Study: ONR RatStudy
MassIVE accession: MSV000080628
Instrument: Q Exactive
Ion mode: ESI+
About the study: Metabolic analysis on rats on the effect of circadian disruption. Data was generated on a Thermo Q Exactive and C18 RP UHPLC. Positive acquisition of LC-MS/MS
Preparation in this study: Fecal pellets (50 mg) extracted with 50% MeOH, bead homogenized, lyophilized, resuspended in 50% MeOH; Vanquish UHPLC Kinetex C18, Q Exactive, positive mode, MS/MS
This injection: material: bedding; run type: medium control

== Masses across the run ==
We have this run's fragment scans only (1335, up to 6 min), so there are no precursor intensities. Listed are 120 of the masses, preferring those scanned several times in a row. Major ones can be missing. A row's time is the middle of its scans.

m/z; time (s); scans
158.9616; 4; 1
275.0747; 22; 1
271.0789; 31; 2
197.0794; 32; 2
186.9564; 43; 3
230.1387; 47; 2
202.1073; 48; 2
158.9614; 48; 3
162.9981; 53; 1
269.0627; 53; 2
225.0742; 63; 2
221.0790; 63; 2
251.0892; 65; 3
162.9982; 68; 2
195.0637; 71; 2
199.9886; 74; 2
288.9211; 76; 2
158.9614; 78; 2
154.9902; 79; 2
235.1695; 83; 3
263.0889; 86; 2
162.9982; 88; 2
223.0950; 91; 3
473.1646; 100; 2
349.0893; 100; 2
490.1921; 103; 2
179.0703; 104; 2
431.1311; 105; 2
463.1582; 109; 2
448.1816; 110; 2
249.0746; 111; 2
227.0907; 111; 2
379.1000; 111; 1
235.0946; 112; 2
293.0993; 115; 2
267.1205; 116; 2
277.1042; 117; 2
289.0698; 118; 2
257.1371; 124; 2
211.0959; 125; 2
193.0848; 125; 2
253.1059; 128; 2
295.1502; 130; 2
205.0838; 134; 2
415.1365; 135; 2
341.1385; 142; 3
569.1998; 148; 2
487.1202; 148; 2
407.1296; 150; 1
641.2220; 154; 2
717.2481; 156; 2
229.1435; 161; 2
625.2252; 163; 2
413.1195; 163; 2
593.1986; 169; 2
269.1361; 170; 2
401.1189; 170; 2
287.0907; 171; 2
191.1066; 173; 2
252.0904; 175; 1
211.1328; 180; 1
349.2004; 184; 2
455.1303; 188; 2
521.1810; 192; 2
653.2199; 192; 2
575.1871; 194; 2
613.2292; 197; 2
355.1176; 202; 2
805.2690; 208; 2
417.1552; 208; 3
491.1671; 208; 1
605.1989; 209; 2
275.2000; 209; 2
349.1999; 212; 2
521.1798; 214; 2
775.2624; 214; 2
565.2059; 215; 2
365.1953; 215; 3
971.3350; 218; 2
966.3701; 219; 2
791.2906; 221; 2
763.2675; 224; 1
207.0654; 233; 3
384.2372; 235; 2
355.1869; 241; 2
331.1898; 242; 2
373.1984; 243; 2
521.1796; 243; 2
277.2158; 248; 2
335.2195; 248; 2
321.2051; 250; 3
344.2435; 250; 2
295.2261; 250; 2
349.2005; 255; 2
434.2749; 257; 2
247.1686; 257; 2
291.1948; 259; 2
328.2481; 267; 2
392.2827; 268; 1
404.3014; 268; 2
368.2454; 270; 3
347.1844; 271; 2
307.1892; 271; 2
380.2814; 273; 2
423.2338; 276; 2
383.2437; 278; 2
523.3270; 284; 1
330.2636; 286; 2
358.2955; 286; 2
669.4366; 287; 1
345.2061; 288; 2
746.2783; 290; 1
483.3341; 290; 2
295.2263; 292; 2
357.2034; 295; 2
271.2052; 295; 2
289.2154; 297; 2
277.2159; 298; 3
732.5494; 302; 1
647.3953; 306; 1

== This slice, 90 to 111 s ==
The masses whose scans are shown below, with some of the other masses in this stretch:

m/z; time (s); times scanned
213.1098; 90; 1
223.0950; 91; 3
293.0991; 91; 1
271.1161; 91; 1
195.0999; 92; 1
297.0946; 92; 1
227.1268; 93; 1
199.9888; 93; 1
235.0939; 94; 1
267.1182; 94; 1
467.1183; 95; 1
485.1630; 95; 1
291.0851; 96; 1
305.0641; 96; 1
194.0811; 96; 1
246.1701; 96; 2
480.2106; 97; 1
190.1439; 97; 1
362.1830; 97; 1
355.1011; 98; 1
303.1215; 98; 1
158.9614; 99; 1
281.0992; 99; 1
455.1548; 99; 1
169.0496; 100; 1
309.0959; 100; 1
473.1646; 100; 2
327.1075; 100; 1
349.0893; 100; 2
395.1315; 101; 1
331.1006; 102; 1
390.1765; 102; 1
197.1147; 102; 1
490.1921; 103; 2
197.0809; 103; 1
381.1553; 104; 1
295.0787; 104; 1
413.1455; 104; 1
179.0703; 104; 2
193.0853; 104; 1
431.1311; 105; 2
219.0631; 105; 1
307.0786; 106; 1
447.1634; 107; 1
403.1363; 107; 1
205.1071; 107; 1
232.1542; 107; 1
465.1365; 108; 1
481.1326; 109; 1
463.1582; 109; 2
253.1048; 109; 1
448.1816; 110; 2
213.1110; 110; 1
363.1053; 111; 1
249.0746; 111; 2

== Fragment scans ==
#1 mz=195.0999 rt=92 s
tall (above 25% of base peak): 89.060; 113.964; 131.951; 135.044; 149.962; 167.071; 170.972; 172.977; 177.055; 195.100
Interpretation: Fragments with one fitting formula: 89.060 C4H9O2+.

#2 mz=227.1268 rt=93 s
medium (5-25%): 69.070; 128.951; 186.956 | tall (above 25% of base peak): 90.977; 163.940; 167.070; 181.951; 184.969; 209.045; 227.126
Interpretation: Fragments with one fitting formula: 69.070 C5H9+.

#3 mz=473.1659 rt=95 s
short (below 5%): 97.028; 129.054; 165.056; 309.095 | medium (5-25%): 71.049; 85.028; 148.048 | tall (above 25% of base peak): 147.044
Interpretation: Composition C21H29O12+; not identified further.
Peak assignments: 147.044 C9H7O2+ | 85.028 C4H5O2+ | 71.049 C4H7O+

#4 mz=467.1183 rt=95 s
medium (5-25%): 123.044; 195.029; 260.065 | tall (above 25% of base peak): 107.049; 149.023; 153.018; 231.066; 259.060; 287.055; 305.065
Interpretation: Level 3: C21H22O12 | [M+H]+ | Taxifolin 7-glucoside or isomer | O=C1c2c(O)cc(OC3OC(CO)C(O)C(O)C3O)cc2OC(c2ccc(O)c(O)c2)C1O.
Peak assignments: 305.065 C15H13O7+ | 287.055 C15H11O6+ | 259.060 C14H11O5+ | 231.066 C13H11O4+ | 195.029 C9H7O5+ | 153.018 C7H5O4+ | 149.023 C8H5O3+ | 123.044 C7H7O2+

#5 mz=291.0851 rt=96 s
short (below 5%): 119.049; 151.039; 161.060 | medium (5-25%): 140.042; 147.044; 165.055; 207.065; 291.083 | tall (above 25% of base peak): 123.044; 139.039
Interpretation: epicatechin, C15H14O6, [M+H]+, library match (level 2). SMILES Oc1cc(O)c2c(c1)OC(c1ccc(O)c(O)c1)C(O)C2 Could also be 3`,4,4`,5,7-Pentahydroxyflavan (Oc1cc(O)c2c(c1)OC(c1ccc(O)c(O)c1)CC2O).
Peak assignments: 291.083 precursor | 207.065 C11H11O4+ (loss of C4H4O2) | 165.055 C9H9O3+ | 161.060 C10H9O2+ | 151.039 C8H7O3+ | 147.044 C9H7O2+ | 139.039 C7H7O3+ | 123.044 C7H7O2+ | 119.049 C8H7O+

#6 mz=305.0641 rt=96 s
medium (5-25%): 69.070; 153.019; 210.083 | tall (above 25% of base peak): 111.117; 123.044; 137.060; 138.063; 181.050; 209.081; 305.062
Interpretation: Fragments with one fitting formula: 69.070 C5H9+. Ranked ion formulas (unconfirmed): C9H14N4O6P+, score 0.20.

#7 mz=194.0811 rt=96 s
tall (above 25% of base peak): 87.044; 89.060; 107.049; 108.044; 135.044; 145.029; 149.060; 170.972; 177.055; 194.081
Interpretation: Composition C10H12NO3+; not identified further.
Peak assignments: 194.081 precursor | 177.055 C10H9O3+ (loss of NH3) | 149.060 C9H9O2+ (loss of CH3NO) | 145.029 C9H5O2+ | 135.044 C8H7O2+ (loss of C2H5NO) | 108.044 C6H6NO+ (loss of C4H6O2) | 107.049 C7H7O+ (loss of C3H5NO2) | 89.060 C4H9O2+ | 87.044 C4H7O2+

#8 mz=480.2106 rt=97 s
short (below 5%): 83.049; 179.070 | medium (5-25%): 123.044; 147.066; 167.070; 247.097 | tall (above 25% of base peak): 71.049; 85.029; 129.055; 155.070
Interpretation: C20H34NO12+; most likely C20H30O12 as [M+NH4]+. No structure assigned.
Peak assignments: 247.097 C14H15O4+ | 179.070 C10H11O3+ | 167.070 C9H11O3+ | 155.070 C8H11O3+ | 147.066 C6H11O4+ | 129.055 C6H9O3+ | 123.044 C7H7O2+ | 85.029 C4H5O2+ | 83.049 C5H7O+ | 71.049 C4H7O+
Possible structures for C20H30O12 [M+NH4]+ (probability): COc1ccc(OC2OC(COC3OC(C)C(O)C(O)C3O)C(O)C(O)C2O)cc1OC 0.11 | COc1ccc(OC2OC(CO)C(O)C(O)C2OC2OC(C)C(O)C(O)C2O)cc1OC (in silico) 0.07 | COc1ccc(OC2OC(COC3OC(C)C(O)C(O)C3O)C(O)C(O)C2O)c(OC)c1 (in silico) 0.03 | not listed 0.79

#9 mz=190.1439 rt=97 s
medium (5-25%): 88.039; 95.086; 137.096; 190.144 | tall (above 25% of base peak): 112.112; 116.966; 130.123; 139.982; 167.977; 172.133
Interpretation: C9H20NO3+; most likely C9H19NO3 as [M+H]+. No structure assigned.
Peak assignments: 190.144 precursor | 172.133 C9H18NO2+ (loss of H2O) | 137.096 C9H13O+ (loss of 2 H2O + NH3) | 130.123 C7H16NO+ (loss of C2H4O2) | 112.112 C7H14N+ (loss of C2H6O3) | 95.086 C7H11+ | 88.039 C3H6NO2+
Possible structures for C9H19NO3 [M+H]+ (probability): CCCCCC(O)C(N)CC(=O)O (in silico) 0.08 | CCCCC(O)CC(N)CC(=O)O (in silico) 0.03 | not listed 0.89

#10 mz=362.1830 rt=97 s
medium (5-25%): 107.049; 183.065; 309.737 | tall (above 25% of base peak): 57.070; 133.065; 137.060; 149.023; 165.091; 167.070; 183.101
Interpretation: Fragments with one fitting formula: 107.049 C7H7O+, 57.070 C4H9+.

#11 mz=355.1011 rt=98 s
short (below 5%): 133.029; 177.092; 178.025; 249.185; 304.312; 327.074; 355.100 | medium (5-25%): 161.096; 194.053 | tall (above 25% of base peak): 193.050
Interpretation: [M+H]+ of C16H18O9; a weak lead is Scopolin, COc1cc2ccc(=O)oc2cc1OC1OC(CO)C(O)C(O)C1O or something close to it. Likely class: Coumarins and derivatives.
Peak assignments: 355.100 precursor | 193.050 C10H9O4+ | 161.096 C11H13O+

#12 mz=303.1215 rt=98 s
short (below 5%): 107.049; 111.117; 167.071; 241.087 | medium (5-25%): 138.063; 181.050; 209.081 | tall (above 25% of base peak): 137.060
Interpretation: C17H19O5+; most likely C17H18O5 as [M+H]+. No structure assigned.
Peak assignments: 209.081 C11H13O4+ (loss of C6H6O) | 181.050 C9H9O4+ | 137.060 C8H9O2+

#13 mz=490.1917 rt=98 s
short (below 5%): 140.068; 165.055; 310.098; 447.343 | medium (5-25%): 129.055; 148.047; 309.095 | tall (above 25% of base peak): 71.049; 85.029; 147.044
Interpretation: C21H32NO12+; most likely C21H28O12 as [M+NH4]+. No structure assigned.
Peak assignments: 309.095 C15H17O7+ | 147.044 C9H7O2+ | 129.055 C6H9O3+ | 85.029 C4H5O2+ | 71.049 C4H7O+

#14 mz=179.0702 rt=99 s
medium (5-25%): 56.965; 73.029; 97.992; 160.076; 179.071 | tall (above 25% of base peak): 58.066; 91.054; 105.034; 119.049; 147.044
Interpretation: Likely Coniferyl aldehyde, COc1cc(C=CC=O)ccc1O or a close isomer (C10H10O3, [M+H]+). A better scan would help confirm this.
Peak assignments: 179.071 precursor | 147.044 C9H7O2+ (loss of CH4O) | 119.049 C8H7O+ (loss of C2H4O2) | 105.034 C7H5O+ (loss of C3H6O2) | 91.054 C7H7+ (loss of C3H4O3) | 73.029 C3H5O2+
Possible structures for C10H10O3 [M+H]+ (probability): Coniferyl aldehyde, COc1cc(C=CC=O)ccc1O 0.45 | 3-(3-hydroxy-4-methoxyphenyl)prop-2-enal, COc1ccc(C=CC=O)cc1O 0.07 | 3-(2-hydroxy-3-methoxyphenyl)prop-2-enal, COc1cccc(C=CC=O)c1O 0.04 | not listed 0.44

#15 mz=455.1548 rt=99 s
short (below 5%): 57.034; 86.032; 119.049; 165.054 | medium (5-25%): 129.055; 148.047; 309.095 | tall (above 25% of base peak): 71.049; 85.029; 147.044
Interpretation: Comes out with scan 13, and the two masses fit one molecule, C21H28O12, as [M+NH4]+ there and [M+H-H2O]+ here. The ion is then C21H27O11+.
Peak assignments: 309.095 C15H17O7+ | 147.044 C9H7O2+ | 129.055 C6H9O3+ | 85.029 C4H5O2+ | 71.049 C4H7O+

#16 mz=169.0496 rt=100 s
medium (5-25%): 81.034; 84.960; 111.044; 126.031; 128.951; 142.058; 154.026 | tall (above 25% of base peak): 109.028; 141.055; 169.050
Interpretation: C8H9O4+; most likely C8H8O4 as [M+H]+. No structure assigned.
Peak assignments: 169.050 precursor | 141.055 C7H9O3+ (loss of CO) | 126.031 C6H6O3+• | 111.044 C6H7O2+ (loss of C2H2O2) | 109.028 C6H5O2+ (loss of C2H4O2) | 81.034 C5H5O+ (loss of C3H4O3)

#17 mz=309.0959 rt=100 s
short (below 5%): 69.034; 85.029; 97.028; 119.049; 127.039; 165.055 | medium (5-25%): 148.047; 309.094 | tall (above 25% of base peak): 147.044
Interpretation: Composition C15H17O7+; not identified further.
Peak assignments: 309.094 precursor | 147.044 C9H7O2+

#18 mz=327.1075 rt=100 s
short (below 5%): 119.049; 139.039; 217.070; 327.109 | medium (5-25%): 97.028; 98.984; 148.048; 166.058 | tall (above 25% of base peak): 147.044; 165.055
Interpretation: Likely Coumaroyl Hexoside, O=C(C=Cc1ccc(O)cc1)OC1OC(CO)C(O)C(O)C1O or a close isomer (C15H18O8, [M+H]+).
Peak assignments: 327.109 precursor | 165.055 C9H9O3+ | 147.044 C9H7O2+ | 119.049 C8H7O+ | 97.028 C5H5O2+
Possible structures for C15H18O8 [M+H]+ (probability): Coumaroyl Hexoside, O=C(C=Cc1ccc(O)cc1)OC1OC(CO)C(O)C(O)C1O 0.32 | O=C(O)C=Cc1ccc(OC2OC(CO)C(O)C(O)C2O)cc1 0.07 | O=C(C=Cc1ccccc1O)OC1OC(CO)C(O)C(O)C1O 0.04 | O=C(C=Cc1ccc(O)cc1)OCC1OC(O)C(O)C(O)C1O 0.03 | O=c1ccc2c(o1)CC(OC1OC(CO)C(O)C(O)C1O)C=C2 0.03 | not listed 0.51

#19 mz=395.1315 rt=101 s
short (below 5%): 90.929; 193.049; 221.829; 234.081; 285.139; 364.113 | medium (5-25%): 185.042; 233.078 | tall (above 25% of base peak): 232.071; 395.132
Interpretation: Putatively Syringin (C17H24O9, [M+Na]+): COc1cc(C=CCO)cc(OC)c1OC1OC(CO)C(O)C(O)C1O Isomers are not excluded.
Peak assignments: 395.132 precursor | 364.113 C16H21NaO8+• | 233.078 C11H14NaO4+ | 232.071 C11H13NaO4+• | 185.042 C6H10NaO5+

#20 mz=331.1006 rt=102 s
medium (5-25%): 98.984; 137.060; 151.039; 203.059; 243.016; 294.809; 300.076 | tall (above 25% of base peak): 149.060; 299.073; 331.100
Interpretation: Ranked ion formulas (unconfirmed): C12H20NaO9+, score 0.29; C18H19O4S+, score 0.10.

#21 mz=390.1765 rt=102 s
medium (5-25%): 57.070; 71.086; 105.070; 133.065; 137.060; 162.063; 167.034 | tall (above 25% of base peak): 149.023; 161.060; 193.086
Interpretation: Comes out with scan 19, and the two masses fit one molecule, C17H24O9, as [M+Na]+ there and [M+NH4]+ here. [M+NH4]+ of C17H24O9; a weak lead is Syringin, COc1cc(C=CCO)cc(OC)c1OC1OC(CO)C(O)C(O)C1O or something close to it.
Peak assignments: 193.086 C11H13O3+ | 167.034 C8H7O4+ | 161.060 C10H9O2+ | 149.023 C8H5O3+ | 137.060 C8H9O2+ | 133.065 C9H9O+ | 105.070 C8H9+ | 71.086 C5H11+ | 57.070 C4H9+

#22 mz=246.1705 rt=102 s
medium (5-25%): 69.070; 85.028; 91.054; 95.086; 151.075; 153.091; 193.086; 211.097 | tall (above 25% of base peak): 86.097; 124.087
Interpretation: Fragments with one fitting formula: 95.086 C7H11+, 86.097 C5H12N+, 85.028 C4H5O2+, 69.070 C5H9+.

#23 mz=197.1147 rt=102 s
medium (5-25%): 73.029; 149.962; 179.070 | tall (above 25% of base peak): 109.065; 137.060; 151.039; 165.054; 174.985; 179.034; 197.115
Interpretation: Fragments with one fitting formula: 73.029 C3H5O2+.

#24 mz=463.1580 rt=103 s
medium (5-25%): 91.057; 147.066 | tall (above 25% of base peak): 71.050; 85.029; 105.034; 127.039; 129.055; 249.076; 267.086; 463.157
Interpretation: Fragments with one fitting formula: 85.029 C4H5O2+, 71.050 C4H7O+. Ranked ion formulas (unconfirmed): C23H27O10+, score 0.35.

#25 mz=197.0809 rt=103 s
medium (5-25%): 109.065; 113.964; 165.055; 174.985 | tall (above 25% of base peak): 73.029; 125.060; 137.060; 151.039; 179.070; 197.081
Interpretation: C10H13O4+; most likely C10H12O4 as [M+H]+. No structure assigned.
Peak assignments: 197.081 precursor | 179.070 C10H11O3+ (loss of H2O) | 165.055 C9H9O3+ (loss of CH4O) | 151.039 C8H7O3+ (loss of C2H6O) | 137.060 C8H9O2+ (loss of C2H4O2) | 125.060 C7H9O2+ (loss of C3H4O2) | 109.065 C7H9O+ (loss of C3H4O3) | 73.029 C3H5O2+

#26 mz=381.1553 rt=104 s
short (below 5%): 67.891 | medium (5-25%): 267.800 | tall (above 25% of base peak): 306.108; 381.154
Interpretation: Best ion formula, uncertain: C19H25O8+. Another ion of the same compound would help confirm this.

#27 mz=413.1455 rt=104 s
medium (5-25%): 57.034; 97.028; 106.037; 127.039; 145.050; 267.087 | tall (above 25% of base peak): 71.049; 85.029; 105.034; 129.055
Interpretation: Composition C19H25O10+; not identified further.
Peak assignments: 267.087 C13H15O6+ | 145.050 C6H9O4+ | 129.055 C6H9O3+ | 127.039 C6H7O3+ | 105.034 C7H5O+ | 97.028 C5H5O2+ | 85.029 C4H5O2+ | 71.049 C4H7O+ | 57.034 C3H5O+

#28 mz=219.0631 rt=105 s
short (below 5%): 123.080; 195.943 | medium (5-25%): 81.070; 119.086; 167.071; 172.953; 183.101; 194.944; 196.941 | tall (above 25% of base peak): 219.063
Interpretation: Elutes with scan 25, and together they fit one molecule, C10H12O4, as [M+H]+ there and [M+Na]+ here. That would make the ion C10H12NaO4+.

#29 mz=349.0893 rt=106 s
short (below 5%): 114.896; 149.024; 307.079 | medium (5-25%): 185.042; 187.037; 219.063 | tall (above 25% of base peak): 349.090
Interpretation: Appears at about the same time as scan 18, and together they fit one molecule, C15H18O8, as [M+H]+ there and [M+Na]+ here. The ion is then C15H18NaO8+.
Peak assignments: 349.090 precursor | 307.079 C13H16NaO7+ (loss of C2H2O) | 219.063 C10H12NaO4+ | 187.037 C9H8NaO3+ | 185.042 C6H10NaO5+ | 149.024 C8H5O3+
Possible structures for C15H18O8 [M+Na]+ (probability): O=C(O)C=Cc1ccccc1OC1OC(CO)C(O)C(O)C1O 0.09 | O=C(O)C=Cc1ccc(OC2OC(CO)C(O)C(O)C2O)cc1 0.04 | O=C(C=Cc1ccccc1O)OC1OC(CO)C(O)C(O)C1O 0.04 | not listed 0.83

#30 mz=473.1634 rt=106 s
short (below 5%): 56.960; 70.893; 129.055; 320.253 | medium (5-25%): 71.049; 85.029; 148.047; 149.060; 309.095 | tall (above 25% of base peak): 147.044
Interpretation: Appears at about the same time as scan 13, and together they fit one molecule, C21H28O12, as [M+NH4]+ there and [M+H]+ here. So this ion is probably C21H29O12+.
Peak assignments: 149.060 C9H9O2+ | 147.044 C9H7O2+ | 129.055 C6H9O3+ | 85.029 C4H5O2+ | 71.049 C4H7O+

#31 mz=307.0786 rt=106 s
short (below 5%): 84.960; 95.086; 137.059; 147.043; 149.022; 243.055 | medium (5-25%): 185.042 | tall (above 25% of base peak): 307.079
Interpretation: C13H16NaO7+; most likely C13H16O7 as [M+Na]+. No structure assigned.
Peak assignments: 307.079 precursor | 185.042 C6H10NaO5+ | 149.022 C8H5O3+ | 147.043 C9H7O2+ | 137.059 C8H9O2+ | 95.086 C7H11+
Possible structures for C13H16O7 [M+Na]+ (probability): [(2S,3R,5S,6R)-2,3,4,5,6-pentahydroxycyclohexyl] benzoate, O=C(OC1C(O)C(O)C(O)C(O)C1O)c1ccccc1 0.18 | Helicid, O=Cc1ccc(OC2OC(CO)C(O)C(O)C2O)cc1 0.16 | Benzoyl-beta-D-glucoside, O=C(OC1OC(CO)C(O)C(O)C1O)c1ccccc1 0.08 | not listed 0.58

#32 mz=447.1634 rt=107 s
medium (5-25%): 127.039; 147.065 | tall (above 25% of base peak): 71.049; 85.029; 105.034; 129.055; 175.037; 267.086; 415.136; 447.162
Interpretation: Best ion formula, uncertain: C21H28NaO9+.
Peak assignments: 447.162 precursor | 415.136 C20H24NaO8+ (loss of CH4O) | 267.086 C13H15O6+ | 175.037 C8H8NaO3+ | 147.065 C6H11O4+ | 129.055 C6H9O3+ | 127.039 C6H7O3+ | 105.034 C7H5O+ | 85.029 C4H5O2+ | 71.049 C4H7O+

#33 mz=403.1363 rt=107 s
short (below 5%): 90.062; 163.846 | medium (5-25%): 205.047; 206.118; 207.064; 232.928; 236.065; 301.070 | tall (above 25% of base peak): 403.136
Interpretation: C19H24NaO8+; most likely C19H24O8 as [M+Na]+. No structure assigned.
Peak assignments: 403.136 precursor | 301.070 C16H13O6+ | 236.065 C10H13NaO5+• | 207.064 C9H12NaO4+ | 205.047 C9H10NaO4+

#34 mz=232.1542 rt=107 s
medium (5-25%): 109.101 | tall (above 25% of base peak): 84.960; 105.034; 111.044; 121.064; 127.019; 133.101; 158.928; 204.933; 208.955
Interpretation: Best ion formula, uncertain: C11H22NO4+.

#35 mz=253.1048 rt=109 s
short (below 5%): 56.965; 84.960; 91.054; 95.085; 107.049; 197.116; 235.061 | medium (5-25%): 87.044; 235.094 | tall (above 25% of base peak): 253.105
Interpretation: Best ion formula, uncertain: C11H18NaO5+. Possibly formed in the source.
Peak assignments: 253.105 precursor | 235.094 C11H16NaO4+ (loss of H2O) | 197.116 C9H18NaO3+ (loss of C2O2) | 107.049 C7H7O+ | 95.085 C7H11+ | 91.054 C7H7+ | 87.044 C4H7O2+

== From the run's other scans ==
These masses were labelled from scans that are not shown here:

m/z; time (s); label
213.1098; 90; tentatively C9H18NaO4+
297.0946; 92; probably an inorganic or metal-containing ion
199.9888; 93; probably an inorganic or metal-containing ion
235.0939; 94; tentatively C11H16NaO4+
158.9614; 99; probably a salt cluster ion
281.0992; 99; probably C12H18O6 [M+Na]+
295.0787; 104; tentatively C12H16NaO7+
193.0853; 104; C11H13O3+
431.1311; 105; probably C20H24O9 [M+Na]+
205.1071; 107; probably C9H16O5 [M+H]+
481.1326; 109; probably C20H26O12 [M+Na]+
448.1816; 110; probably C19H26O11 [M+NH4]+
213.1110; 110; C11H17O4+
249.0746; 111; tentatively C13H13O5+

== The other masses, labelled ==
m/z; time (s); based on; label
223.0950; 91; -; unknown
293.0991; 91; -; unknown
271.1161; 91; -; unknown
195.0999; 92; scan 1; unknown
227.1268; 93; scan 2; unknown
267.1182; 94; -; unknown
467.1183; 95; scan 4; tentatively Taxifolin 7-glucoside or an isomer, C21H22O12 [M+H]+
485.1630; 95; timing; probably [M+Na]+ of the molecule that gives 480.2106 (C20H30O12)
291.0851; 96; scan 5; putatively epicatechin or an isomer, C15H14O6 [M+H]+
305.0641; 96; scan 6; unknown
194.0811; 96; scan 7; C10H12NO3+
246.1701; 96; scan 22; unknown
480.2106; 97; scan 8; probably C20H30O12 [M+NH4]+
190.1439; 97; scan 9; probably C9H19NO3 [M+H]+
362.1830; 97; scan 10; unknown
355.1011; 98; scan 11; tentatively Scopolin or an isomer, C16H18O9 [M+H]+
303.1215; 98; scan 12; probably C17H18O5 [M+H]+
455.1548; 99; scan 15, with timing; probably [M+H-H2O]+ of the molecule that gives 473.1646 (C21H28O12)
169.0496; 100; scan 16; probably C8H8O4 [M+H]+
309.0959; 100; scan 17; C15H17O7+
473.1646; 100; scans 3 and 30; probably C21H28O12 [M+H]+
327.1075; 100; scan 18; likely Coumaroyl Hexoside or an isomer, C15H18O8 [M+H]+
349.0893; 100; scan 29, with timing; probably [M+Na]+ of the molecule that gives 327.1075 (likely Coumaroyl Hexoside or an isomer)
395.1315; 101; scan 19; putatively Syringin or an isomer, C17H24O9 [M+Na]+
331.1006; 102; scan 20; unknown
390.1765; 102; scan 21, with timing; probably [M+NH4]+ of the molecule that gives 395.1315 (putatively Syringin or an isomer)
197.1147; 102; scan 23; unknown
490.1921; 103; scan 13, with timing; probably [M+NH4]+ of the molecule that gives 473.1646 (C21H28O12)
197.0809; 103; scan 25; probably C10H12O4 [M+H]+
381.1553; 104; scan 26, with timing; probably [M+H]+ of the molecule that gives 403.1363 (C19H24O8)
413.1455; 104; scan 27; C19H25O10+
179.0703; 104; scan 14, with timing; likely Coniferyl aldehyde or an isomer, C10H10O3 [M+H]+, though it may just be [M+H-H2O]+ of the molecule that gives 197.0809 (C10H12O4)
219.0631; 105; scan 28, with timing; probably [M+Na]+ of the molecule that gives 197.0809 (C10H12O4)
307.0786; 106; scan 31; probably C13H16O7 [M+Na]+
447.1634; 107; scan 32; tentatively C21H28NaO9+
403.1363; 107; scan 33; probably C19H24O8 [M+Na]+
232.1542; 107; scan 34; tentatively C11H22NO4+
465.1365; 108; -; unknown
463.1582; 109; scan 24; unknown
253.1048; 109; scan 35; tentatively C11H18NaO5+
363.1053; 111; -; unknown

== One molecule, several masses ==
- At 97 s, 2 masses probably come from one molecule, C20H30O12: 480.2106 [M+NH4]+ and 485.1630 [M+Na]+.
- At 100 s, 3 masses probably come from one molecule, C21H28O12: 473.1646 [M+H]+, 490.1921 [M+NH4]+ and 455.1548 [M+H-H2O]+.
- At 100 s, 2 masses probably come from one molecule, likely Coumaroyl Hexoside or an isomer (C15H18O8): 327.1075 [M+H]+ and 349.0893 [M+Na]+.
- At 101 s, 2 masses probably come from one molecule, putatively Syringin or an isomer (C17H24O9): 395.1315 [M+Na]+ and 390.1765 [M+NH4]+.
- At 103 s, 2 masses probably come from one molecule, C10H12O4: 197.0809 [M+H]+ and 219.0631 [M+Na]+.
- At 107 s, 2 masses probably come from one molecule, C19H24O8: 403.1363 [M+Na]+ and 381.1553 [M+H]+.